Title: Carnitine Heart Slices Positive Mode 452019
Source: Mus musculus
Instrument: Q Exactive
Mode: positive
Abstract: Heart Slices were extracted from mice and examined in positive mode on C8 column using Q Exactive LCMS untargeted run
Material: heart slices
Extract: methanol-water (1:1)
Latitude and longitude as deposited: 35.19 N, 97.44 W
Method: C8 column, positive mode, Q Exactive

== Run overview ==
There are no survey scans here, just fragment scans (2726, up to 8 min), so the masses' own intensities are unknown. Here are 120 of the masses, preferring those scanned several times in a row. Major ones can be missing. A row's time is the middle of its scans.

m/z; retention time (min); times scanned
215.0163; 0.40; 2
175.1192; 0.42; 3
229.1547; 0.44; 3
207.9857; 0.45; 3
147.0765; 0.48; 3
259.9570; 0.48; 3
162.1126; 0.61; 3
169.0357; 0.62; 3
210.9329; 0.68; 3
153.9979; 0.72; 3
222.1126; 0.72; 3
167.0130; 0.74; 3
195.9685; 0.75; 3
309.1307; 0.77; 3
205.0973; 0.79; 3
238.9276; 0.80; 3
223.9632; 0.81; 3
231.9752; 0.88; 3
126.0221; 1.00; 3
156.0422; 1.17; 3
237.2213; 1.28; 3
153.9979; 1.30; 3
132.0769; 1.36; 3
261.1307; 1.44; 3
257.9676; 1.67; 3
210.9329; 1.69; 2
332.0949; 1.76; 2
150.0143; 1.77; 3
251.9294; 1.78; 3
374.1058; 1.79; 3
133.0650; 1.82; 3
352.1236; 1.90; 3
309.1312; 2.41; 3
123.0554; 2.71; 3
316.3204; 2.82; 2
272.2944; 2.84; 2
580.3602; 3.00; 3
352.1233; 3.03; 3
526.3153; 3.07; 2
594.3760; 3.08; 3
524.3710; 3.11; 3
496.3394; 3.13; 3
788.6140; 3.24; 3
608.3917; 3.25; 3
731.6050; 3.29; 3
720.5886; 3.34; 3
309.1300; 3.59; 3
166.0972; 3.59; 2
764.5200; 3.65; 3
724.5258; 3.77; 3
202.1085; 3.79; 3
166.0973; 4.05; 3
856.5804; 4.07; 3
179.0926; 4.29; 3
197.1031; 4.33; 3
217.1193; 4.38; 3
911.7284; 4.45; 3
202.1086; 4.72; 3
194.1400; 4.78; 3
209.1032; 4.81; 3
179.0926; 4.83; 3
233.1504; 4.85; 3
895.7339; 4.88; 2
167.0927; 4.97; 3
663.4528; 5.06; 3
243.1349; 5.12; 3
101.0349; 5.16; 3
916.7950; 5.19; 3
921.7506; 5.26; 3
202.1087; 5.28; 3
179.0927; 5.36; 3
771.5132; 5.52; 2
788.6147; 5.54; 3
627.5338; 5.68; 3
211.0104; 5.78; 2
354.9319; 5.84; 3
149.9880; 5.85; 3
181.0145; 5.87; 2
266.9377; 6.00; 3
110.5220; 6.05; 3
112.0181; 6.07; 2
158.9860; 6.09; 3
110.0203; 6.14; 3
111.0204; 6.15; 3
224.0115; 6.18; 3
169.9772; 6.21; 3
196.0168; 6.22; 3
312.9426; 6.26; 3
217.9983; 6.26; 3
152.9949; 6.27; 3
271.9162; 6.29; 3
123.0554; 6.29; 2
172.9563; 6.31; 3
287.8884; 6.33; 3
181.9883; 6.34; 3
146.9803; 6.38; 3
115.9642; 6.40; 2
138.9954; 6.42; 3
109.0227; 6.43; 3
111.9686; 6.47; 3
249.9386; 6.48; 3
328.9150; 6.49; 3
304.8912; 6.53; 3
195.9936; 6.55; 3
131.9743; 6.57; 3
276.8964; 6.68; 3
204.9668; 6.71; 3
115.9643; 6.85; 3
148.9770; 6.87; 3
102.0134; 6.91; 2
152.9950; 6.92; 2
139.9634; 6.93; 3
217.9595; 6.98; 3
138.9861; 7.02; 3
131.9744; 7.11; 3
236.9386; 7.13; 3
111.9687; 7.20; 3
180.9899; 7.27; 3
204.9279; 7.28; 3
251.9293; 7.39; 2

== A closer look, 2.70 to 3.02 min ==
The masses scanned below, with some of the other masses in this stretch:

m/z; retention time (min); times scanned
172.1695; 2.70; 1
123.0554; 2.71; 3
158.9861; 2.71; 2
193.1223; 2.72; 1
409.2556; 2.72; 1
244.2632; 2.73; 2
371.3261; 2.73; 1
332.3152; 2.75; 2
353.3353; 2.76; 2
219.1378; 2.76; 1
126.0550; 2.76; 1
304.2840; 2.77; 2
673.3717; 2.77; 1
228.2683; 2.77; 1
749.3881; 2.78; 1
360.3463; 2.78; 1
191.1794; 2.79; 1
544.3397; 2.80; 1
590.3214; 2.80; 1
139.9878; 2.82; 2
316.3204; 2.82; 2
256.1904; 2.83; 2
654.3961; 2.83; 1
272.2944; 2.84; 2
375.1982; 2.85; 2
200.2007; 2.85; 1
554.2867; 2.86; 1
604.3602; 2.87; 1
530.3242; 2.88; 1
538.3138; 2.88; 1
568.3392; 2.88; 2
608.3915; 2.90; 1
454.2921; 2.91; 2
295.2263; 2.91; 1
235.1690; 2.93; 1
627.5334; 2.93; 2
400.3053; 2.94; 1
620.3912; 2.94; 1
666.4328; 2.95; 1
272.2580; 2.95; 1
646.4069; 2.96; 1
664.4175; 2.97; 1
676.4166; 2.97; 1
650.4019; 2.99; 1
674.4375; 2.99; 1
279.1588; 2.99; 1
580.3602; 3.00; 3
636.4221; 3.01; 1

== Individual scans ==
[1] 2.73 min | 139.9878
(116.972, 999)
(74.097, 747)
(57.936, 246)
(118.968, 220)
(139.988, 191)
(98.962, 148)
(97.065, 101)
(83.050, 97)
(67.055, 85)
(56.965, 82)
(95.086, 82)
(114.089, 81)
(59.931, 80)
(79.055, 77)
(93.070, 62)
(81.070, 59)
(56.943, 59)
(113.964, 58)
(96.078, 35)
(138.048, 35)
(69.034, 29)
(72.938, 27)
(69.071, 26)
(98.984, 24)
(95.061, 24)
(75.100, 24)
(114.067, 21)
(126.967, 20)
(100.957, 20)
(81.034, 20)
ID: Likely inorganic or metal-containing ion. Estimated probability 0.80.

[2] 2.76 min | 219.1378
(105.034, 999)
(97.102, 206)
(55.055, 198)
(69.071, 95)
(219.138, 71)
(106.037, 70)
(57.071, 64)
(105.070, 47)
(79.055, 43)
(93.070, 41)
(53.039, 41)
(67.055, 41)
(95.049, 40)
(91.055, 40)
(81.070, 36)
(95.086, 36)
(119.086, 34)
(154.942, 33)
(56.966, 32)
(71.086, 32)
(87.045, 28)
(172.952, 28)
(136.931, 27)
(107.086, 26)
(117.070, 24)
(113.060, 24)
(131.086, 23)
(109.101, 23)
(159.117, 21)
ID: Ion formula C14H19O2+; adduct and structure open. Estimated probability 0.99. Class: Benzene and substituted derivatives.
Assigned peaks:
  53.039 C4H5+ (C10H14O2 lost)
  55.055 C4H7+ (C10H12O2 lost)
  57.071 C4H9+ (C10H10O2 lost)
  67.055 C5H7+ (C9H12O2 lost)
  69.071 C5H9+ (C9H10O2 lost)
  79.055 C6H7+ (C8H12O2 lost)
  91.055 C7H7+ (C7H12O2 lost)
  93.070 C7H9+ (C7H10O2 lost)
  95.049 C6H7O+ (C8H12O lost)
  97.102 C7H13+ (C7H6O2 lost)
  105.034 C7H5O+ (C7H14O lost)
  105.070 C8H9+ (C6H10O2 lost)
  219.138 C14H19O2+ precursor

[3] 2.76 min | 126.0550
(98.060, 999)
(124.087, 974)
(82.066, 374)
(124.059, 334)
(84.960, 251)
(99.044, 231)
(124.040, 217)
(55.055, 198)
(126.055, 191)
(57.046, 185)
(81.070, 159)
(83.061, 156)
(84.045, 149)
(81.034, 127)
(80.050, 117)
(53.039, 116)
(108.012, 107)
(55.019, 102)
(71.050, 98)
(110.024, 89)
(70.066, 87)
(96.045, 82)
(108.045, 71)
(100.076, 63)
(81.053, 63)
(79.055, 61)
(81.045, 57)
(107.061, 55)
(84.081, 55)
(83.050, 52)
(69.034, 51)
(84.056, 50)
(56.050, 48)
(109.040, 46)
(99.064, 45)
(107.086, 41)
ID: Ion formula probably C6H8NO2+. Estimated probability 0.70.
Assigned peaks:
  53.039 C4H5+ (C2H3NO2 lost)
  55.019 C3H3O+ (C3H5NO lost)
  55.055 C4H7+ (C2HNO2 lost)
  56.050 C3H6N+ (C3H2O2 lost)
  69.034 C4H5O+ (C2H3NO lost)
  70.066 C4H8N+ (C2O2 lost)
  71.050 C4H7O+ (C2HNO lost)
  80.050 C5H6N+ (CH2O2 lost)
  81.034 C5H5O+ (CH3NO lost)
  82.066 C5H8N+ (CO2 lost)
  83.050 C5H7O+ (HNCO lost)
  84.045 C4H6NO+ (C2H2O lost)
  96.045 C5H6NO+ (CH2O lost)
  98.060 C5H8NO+ (CO lost)
  99.044 C5H7O2+ (HCN lost)
  108.045 C6H6NO+ (H2O lost)
  110.024 C5H4NO2+ (CH4 lost)
  126.055 C6H8NO2+ precursor

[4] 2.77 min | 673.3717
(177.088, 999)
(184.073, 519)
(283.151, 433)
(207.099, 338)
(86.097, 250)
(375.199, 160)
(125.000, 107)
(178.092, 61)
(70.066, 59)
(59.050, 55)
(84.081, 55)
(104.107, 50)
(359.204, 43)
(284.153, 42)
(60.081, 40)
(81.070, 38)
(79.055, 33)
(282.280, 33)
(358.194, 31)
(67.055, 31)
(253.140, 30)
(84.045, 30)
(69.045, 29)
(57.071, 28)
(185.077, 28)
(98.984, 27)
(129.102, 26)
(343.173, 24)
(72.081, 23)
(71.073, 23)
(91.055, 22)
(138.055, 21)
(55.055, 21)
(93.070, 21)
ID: Fragments with one fitting formula: 104.107 C5H14NO+, 86.097 C5H12N+, 84.081 C5H10N+, 70.066 C4H8N+, 59.050 C3H7O+.

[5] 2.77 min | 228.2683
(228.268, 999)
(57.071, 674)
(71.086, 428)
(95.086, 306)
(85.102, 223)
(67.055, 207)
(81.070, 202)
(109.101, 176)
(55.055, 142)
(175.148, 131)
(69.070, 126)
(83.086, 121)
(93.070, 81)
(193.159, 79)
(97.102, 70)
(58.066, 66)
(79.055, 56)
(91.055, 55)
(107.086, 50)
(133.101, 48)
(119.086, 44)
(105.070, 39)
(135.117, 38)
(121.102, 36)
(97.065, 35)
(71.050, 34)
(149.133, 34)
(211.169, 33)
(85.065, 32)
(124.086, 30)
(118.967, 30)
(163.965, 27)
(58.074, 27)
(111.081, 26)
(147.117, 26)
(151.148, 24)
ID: Ion formula C15H34N+; adduct and structure open. Estimated probability 1.00.
Assigned peaks:
  55.055 C4H7+
  57.071 C4H9+ (C11H25N lost)
  69.070 C5H9+
  71.086 C5H11+ (C10H23N lost)
  83.086 C6H11+
  85.102 C6H13+ (C9H21N lost)
  97.102 C7H13+
  228.268 C15H34N+ precursor

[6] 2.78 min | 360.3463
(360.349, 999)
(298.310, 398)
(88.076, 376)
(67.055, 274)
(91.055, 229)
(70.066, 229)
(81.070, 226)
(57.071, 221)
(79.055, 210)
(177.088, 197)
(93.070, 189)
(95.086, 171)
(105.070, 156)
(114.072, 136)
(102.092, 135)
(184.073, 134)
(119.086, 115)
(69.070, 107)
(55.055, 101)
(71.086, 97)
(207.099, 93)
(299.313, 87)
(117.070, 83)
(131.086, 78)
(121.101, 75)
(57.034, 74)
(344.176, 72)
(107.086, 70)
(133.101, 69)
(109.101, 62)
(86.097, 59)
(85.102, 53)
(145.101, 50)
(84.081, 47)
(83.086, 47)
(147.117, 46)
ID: Candidate ion formulas, none certain: C21H46NO3+, score 0.77. Under C21H46NO3+: fragment formulas: 298.310 C19H40NO+, 147.117 C11H15+, 133.101 C10H13+, 121.101 C9H13+, 119.086 C9H11+, 109.101 C8H13+, 107.086 C8H11+, 105.070 C8H9+, 102.092 C5H12NO+, 95.086 C7H11+, 93.070 C7H9+, 91.055 C7H7+, 88.076 C4H10NO+, 86.097 C5H12N+, 85.102 C6H13+, 84.081 C5H10N+, 83.086 C6H11+, 81.070 C6H9+, 79.055 C6H7+, 71.086 C5H11+, 70.066 C4H8N+, 69.070 C5H9+, 67.055 C5H7+, 57.071 C4H9+, 57.034 C3H5O+, 55.055 C4H7+.

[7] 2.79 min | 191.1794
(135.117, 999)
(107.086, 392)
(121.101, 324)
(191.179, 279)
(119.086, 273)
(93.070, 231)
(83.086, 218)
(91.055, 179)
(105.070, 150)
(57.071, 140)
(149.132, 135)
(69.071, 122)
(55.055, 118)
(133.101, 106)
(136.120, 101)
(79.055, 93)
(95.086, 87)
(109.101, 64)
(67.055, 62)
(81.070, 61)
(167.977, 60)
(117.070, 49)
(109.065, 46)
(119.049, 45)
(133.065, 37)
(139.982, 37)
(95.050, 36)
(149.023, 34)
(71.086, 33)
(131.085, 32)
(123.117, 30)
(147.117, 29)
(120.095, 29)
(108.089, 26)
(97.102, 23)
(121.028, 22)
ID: Ion formula C14H23+; adduct and structure open. Estimated probability 1.00.
Assigned peaks:
  55.055 C4H7+ (C10H16 lost)
  57.071 C4H9+ (C10H14 lost)
  67.055 C5H7+ (C9H16 lost)
  69.071 C5H9+ (C9H14 lost)
  79.055 C6H7+ (C8H16 lost)
  81.070 C6H9+ (C8H14 lost)
  83.086 C6H11+ (C8H12 lost)
  91.055 C7H7+ (C7H16 lost)
  93.070 C7H9+ (C7H14 lost)
  95.086 C7H11+ (C7H12 lost)
  105.070 C8H9+ (C6H14 lost)
  107.086 C8H11+ (C6H12 lost)
  109.101 C8H13+ (C6H10 lost)
  119.086 C9H11+ (C5H12 lost)
  121.101 C9H13+ (C5H10 lost)
  133.101 C10H13+ (C4H10 lost)
  135.117 C10H15+ (C4H8 lost)
  149.132 C11H17+ (C3H6 lost)
  191.179 C14H23+ precursor

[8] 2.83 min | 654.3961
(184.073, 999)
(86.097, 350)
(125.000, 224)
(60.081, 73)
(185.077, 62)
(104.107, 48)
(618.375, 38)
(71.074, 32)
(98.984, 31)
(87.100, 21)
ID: Ion formula C31H61NO11P+; adduct and structure open. Another ion of the same compound would help confirm this. Estimated probability 0.91.
Assigned peaks:
  60.081 C3H10N+
  86.097 C5H12N+
  104.107 C5H14NO+
  125.000 C2H6O4P+
  184.073 C5H15NO4P+

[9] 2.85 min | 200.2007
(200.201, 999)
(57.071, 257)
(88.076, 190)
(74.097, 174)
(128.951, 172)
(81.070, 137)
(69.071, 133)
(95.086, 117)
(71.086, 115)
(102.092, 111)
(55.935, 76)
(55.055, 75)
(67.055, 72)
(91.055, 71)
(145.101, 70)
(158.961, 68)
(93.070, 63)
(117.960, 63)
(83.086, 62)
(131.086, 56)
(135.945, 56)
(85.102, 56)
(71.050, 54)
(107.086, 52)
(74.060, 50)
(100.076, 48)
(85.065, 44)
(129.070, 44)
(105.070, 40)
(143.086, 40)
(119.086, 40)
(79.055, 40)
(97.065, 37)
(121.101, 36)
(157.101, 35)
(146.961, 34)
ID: Ion formula C12H26NO+; adduct and structure open. This scan alone may not settle the call. Estimated probability 0.98.
Assigned peaks:
  55.055 C4H7+ (C8H19NO lost)
  57.071 C4H9+ (C8H17NO lost)
  67.055 C5H7+
  69.071 C5H9+ (C7H17NO lost)
  71.050 C4H7O+ (C8H19N lost)
  71.086 C5H11+ (C7H15NO lost)
  74.060 C3H8NO+ (C9H18 lost)
  74.097 C4H12N+ (C8H14O lost)
  79.055 C6H7+
  81.070 C6H9+
  83.086 C6H11+ (C6H15NO lost)
  85.065 C5H9O+ (C7H17N lost)
  85.102 C6H13+ (C6H13NO lost)
  88.076 C4H10NO+ (C8H16 lost)
  93.070 C7H9+
  95.086 C7H11+
  97.065 C6H9O+
  100.076 C5H10NO+ (C7H16 lost)
  102.092 C5H12NO+ (C7H14 lost)
  107.086 C8H11+
  200.201 C12H26NO+ precursor
Structure candidates for C12H25NO [M+H]+, most likely first:
  Dodecanamide, CCCCCCCCCCCC(N)=O, p=0.17
  something else, p=0.83

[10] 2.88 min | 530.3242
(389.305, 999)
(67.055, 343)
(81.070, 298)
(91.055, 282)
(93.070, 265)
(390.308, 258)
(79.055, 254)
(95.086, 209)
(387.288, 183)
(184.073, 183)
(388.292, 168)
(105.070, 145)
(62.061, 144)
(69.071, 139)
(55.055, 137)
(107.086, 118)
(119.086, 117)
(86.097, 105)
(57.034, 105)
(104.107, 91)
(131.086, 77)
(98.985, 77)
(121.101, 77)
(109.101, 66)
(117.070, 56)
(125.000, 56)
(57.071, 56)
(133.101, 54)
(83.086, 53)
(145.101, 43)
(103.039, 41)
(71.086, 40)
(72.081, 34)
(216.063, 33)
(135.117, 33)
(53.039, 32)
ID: Ion formula C27H49NO7P+; adduct and structure open. Estimated probability 1.00. Class: Glycerophospholipids.
Assigned peaks:
  55.055 C4H7+
  57.034 C3H5O+
  57.071 C4H9+
  62.061 C2H8NO+
  67.055 C5H7+
  69.071 C5H9+
  71.086 C5H11+
  79.055 C6H7+
  81.070 C6H9+
  83.086 C6H11+
  86.097 C5H12N+
  91.055 C7H7+
  93.070 C7H9+
  95.086 C7H11+
  98.985 H4O4P+
  103.039 C4H7O3+
  104.107 C5H14NO+
  105.070 C8H9+
  107.086 C8H11+
  109.101 C8H13+
  117.070 C9H9+
  119.086 C9H11+
  121.101 C9H13+
  125.000 C2H6O4P+
  131.086 C10H11+
  133.101 C10H13+
  145.101 C11H13+
  184.073 C5H15NO4P+
  389.305 C25H41O3+ (C2H8NO4P lost)

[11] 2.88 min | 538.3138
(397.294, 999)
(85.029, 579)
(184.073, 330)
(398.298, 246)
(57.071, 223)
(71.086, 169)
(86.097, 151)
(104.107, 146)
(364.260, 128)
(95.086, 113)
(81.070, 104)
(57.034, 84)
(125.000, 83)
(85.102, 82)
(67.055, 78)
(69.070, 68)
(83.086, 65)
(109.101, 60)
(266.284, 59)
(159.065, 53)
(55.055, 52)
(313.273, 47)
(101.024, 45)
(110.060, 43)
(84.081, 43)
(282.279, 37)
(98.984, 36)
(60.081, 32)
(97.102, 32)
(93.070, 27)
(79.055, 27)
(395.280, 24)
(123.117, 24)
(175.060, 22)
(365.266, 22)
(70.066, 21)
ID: Ion formula C25H49NO9P+; adduct and structure open. Estimated probability 0.95. Class: Glycerophospholipids.
Assigned peaks:
  55.055 C4H7+
  57.034 C3H5O+
  57.071 C4H9+
  67.055 C5H7+
  69.070 C5H9+
  71.086 C5H11+
  81.070 C6H9+
  83.086 C6H11+
  84.081 C5H10N+
  85.029 C4H5O2+
  85.102 C6H13+
  86.097 C5H12N+
  95.086 C7H11+
  101.024 C4H5O3+
  104.107 C5H14NO+
  109.101 C8H13+
  110.060 C6H8NO+
  125.000 C2H6O4P+
  159.065 C7H11O4+
  184.073 C5H15NO4P+
  364.260 C18H39NO4P+ (C7H10O5 lost)
  397.294 C23H41O5+ (C2H8NO4P lost)

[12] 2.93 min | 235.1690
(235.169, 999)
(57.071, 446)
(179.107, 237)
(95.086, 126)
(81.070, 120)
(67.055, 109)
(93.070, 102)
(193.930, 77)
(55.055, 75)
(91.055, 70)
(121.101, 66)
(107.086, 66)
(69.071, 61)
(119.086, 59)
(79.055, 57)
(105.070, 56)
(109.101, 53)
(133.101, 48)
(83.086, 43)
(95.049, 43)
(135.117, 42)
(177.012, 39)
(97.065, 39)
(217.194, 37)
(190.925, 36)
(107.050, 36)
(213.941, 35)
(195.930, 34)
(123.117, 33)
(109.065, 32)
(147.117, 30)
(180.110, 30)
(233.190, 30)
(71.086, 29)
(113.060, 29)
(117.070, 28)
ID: Likely formula C15H22O2 ([M+H]+, ion C15H23O2+). Estimated probability 0.94.
Assigned peaks:
  55.055 C4H7+ (C11H16O2 lost)
  57.071 C4H9+ (C11H14O2 lost)
  67.055 C5H7+ (C10H16O2 lost)
  69.071 C5H9+ (C10H14O2 lost)
  71.086 C5H11+ (C10H12O2 lost)
  79.055 C6H7+ (C9H16O2 lost)
  81.070 C6H9+ (C9H14O2 lost)
  83.086 C6H11+ (C9H12O2 lost)
  91.055 C7H7+ (C8H16O2 lost)
  93.070 C7H9+ (C8H14O2 lost)
  95.049 C6H7O+ (C9H16O lost)
  95.086 C7H11+ (C8H12O2 lost)
  97.065 C6H9O+ (C9H14O lost)
  105.070 C8H9+ (C7H14O2 lost)
  107.050 C7H7O+ (C8H16O lost)
  107.086 C8H11+ (C7H12O2 lost)
  109.065 C7H9O+ (C8H14O lost)
  109.101 C8H13+ (C7H10O2 lost)
  113.060 C6H9O2+ (C9H14 lost)
  117.070 C9H9+ (C6H14O2 lost)
  119.086 C9H11+ (C6H12O2 lost)
  121.101 C9H13+ (C6H10O2 lost)
  123.117 C9H15+ (C6H8O2 lost)
  133.101 C10H13+ (C5H10O2 lost)
  135.117 C10H15+ (C5H8O2 lost)
  147.117 C11H15+ (C4H8O2 lost)
  179.107 C11H15O2+ (C4H8 lost)
  235.169 C15H23O2+ precursor
Structure candidates for C15H22O2 [M+H]+, most likely first:
  3,5-Ditert-butyl-4-hydroxybenzaldehyde, CC(C)(C)c1cc(C=O)cc(C(C)(C)C)c1O, p=0.11
  3,5-Di-tert-butylsalicylaldehyde, CC(C)(C)c1cc(C=O)c(O)c(C(C)(C)C)c1, p=0.11
  3,5-Di-tert-butylbenzoic acid, CC(C)(C)c1cc(C(=O)O)cc(C(C)(C)C)c1, p=0.04
  something else, p=0.74

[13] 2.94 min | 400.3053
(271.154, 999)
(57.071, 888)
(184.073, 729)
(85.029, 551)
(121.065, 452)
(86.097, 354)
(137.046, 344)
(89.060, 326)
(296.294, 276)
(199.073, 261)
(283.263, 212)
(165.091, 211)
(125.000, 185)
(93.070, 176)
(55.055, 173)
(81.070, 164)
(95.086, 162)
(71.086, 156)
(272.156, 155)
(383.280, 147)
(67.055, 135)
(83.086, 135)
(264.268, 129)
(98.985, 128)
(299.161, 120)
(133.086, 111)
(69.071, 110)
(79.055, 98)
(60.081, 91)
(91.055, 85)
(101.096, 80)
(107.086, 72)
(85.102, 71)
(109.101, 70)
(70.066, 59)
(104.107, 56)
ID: CAR 15:1;O, C22H41NO5, [M+H]+; acylcarnitine by its class-specific fragments.
Assigned peaks:
  55.055 C4H7+
  57.071 C4H9+
  60.081 C3H10N+
  67.055 C5H7+
  69.071 C5H9+
  70.066 C4H8N+
  71.086 C5H11+
  79.055 C6H7+
  81.070 C6H9+
  83.086 C6H11+
  85.029 C4H5O2+
  85.102 C6H13+
  86.097 C5H12N+
  91.055 C7H7+
  93.070 C7H9+
  95.086 C7H11+
  101.096 C6H13O+
  104.107 C5H14NO+
  107.086 C8H11+
  109.101 C8H13+
  121.065 C8H9O+
  137.046 C4H9O5+
  165.091 C10H13O2+
  264.268 C18H34N+ (C4H8O5 lost)
  271.154 C14H23O5+ (C8H19N lost)
  283.263 C18H35O2+ (C4H7NO3 lost)
  296.294 C19H38NO+ (C3H4O4 lost)
  383.280 C22H39O5+ (NH3 lost)

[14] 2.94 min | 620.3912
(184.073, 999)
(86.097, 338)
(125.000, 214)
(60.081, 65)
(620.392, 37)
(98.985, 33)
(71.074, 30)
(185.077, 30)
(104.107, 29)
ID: Ion formula C31H59NO9P+; adduct and structure open. Estimated probability 0.99. Class: Glycerophospholipids.
Assigned peaks:
  60.081 C3H10N+
  86.097 C5H12N+
  125.000 C2H6O4P+
  184.073 C5H15NO4P+
  620.392 C31H59NO9P+ precursor

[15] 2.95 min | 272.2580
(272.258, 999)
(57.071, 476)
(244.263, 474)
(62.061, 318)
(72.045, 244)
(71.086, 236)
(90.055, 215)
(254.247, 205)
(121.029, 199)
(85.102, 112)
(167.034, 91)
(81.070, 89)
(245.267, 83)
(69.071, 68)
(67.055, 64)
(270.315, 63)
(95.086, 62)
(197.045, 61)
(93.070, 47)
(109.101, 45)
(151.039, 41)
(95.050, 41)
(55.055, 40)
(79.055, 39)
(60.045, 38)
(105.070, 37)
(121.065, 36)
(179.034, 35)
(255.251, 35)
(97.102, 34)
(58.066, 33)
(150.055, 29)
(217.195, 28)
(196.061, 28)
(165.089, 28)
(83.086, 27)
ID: [M+H]+ of NAE 14:0, C16H33NO2 (rule-based lipid annotation).
Assigned peaks:
  55.055 C4H7+
  57.071 C4H9+
  58.066 C3H8N+
  60.045 C2H6NO+
  62.061 C2H8NO+
  67.055 C5H7+
  69.071 C5H9+
  71.086 C5H11+
  72.045 C3H6NO+
  79.055 C6H7+
  81.070 C6H9+
  83.086 C6H11+ (C10H23NO2 lost)
  85.102 C6H13+ (C10H21NO2 lost)
  90.055 C3H8NO2+ (C13H26 lost)
  93.070 C7H9+
  95.050 C6H7O+
  95.086 C7H11+
  97.102 C7H13+ (C9H21NO2 lost)
  105.070 C8H9+
  109.101 C8H13+
  244.263 C15H34NO+ (CO lost)
  254.247 C16H32NO+ (H2O lost)
  272.258 C16H34NO2+ precursor

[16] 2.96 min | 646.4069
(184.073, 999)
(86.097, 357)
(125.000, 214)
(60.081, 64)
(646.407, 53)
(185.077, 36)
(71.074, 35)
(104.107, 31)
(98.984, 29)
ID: Ion formula probably C33H61NO9P+.
Assigned peaks:
  60.081 C3H10N+
  86.097 C5H12N+
  125.000 C2H6O4P+
  184.073 C5H15NO4P+
  646.407 C33H61NO9P+ precursor

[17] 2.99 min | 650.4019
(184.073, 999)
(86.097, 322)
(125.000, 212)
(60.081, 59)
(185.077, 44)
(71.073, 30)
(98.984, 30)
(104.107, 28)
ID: Lipid PC 24:2;O2 (C32H61NO10P, [M]+); chains and positions are not fixed. Estimated probability 0.95.
Assigned peaks:
  60.081 C3H10N+
  86.097 C5H12N+
  125.000 C2H6O4P+
  184.073 C5H15NO4P+

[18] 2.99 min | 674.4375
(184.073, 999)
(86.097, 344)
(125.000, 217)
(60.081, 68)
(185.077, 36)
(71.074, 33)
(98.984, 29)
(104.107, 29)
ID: Ion formula probably C35H65NO9P+. Estimated probability 0.90. Class: Glycerophospholipids.
Assigned peaks:
  60.081 C3H10N+
  86.097 C5H12N+
  125.000 C2H6O4P+
  184.073 C5H15NO4P+

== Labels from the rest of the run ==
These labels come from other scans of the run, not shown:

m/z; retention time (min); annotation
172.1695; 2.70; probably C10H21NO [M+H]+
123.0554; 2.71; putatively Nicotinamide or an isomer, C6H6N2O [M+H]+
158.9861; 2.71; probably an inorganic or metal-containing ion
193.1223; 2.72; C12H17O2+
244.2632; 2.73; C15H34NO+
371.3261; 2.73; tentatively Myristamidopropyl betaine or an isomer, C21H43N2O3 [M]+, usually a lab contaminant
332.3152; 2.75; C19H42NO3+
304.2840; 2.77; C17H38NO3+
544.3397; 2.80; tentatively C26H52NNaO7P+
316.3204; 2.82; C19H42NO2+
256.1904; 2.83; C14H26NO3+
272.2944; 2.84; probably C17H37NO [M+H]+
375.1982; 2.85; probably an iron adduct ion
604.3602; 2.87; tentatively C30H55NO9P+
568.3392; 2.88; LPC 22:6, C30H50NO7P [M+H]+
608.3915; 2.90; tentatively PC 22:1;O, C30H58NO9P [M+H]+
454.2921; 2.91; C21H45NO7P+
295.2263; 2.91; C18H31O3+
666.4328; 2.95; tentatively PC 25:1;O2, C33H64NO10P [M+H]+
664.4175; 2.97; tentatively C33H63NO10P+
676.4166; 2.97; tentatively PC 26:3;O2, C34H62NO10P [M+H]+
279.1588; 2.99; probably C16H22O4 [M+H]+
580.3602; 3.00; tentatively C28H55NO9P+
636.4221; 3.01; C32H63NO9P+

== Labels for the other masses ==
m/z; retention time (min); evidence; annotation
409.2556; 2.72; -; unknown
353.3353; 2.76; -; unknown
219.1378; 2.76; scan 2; C14H19O2+
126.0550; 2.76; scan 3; tentatively C6H8NO2+
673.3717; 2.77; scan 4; unknown
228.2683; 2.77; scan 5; C15H34N+
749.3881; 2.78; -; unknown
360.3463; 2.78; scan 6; unknown
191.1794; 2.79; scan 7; C14H23+
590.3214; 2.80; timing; probably [M+Na]+ of the molecule that gives 568.3392 (LPC 22:6)
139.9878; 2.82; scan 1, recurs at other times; probably an inorganic or metal-containing ion (perhaps background, or a peak's tail)
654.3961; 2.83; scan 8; probably C31H61NO11P+
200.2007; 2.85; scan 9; probably C12H26NO+
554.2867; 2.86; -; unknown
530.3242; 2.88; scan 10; C27H49NO7P+
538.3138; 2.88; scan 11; C25H49NO9P+
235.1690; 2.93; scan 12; probably C15H22O2 [M+H]+
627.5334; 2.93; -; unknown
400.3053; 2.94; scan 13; CAR 15:1;O, C22H41NO5 [M+H]+
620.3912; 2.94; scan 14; C31H59NO9P+
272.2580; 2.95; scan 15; NAE 14:0, C16H33NO2 [M+H]+
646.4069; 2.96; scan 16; tentatively C33H61NO9P+
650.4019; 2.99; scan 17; PC 24:2;O2, C32H61NO10P [M]+
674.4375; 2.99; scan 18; tentatively C35H65NO9P+

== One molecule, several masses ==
- At 2.88 min, 2 masses probably come from one molecule, LPC 22:6 (C30H50NO7P): 568.3392 [M+H]+ and 590.3214 [M+Na]+.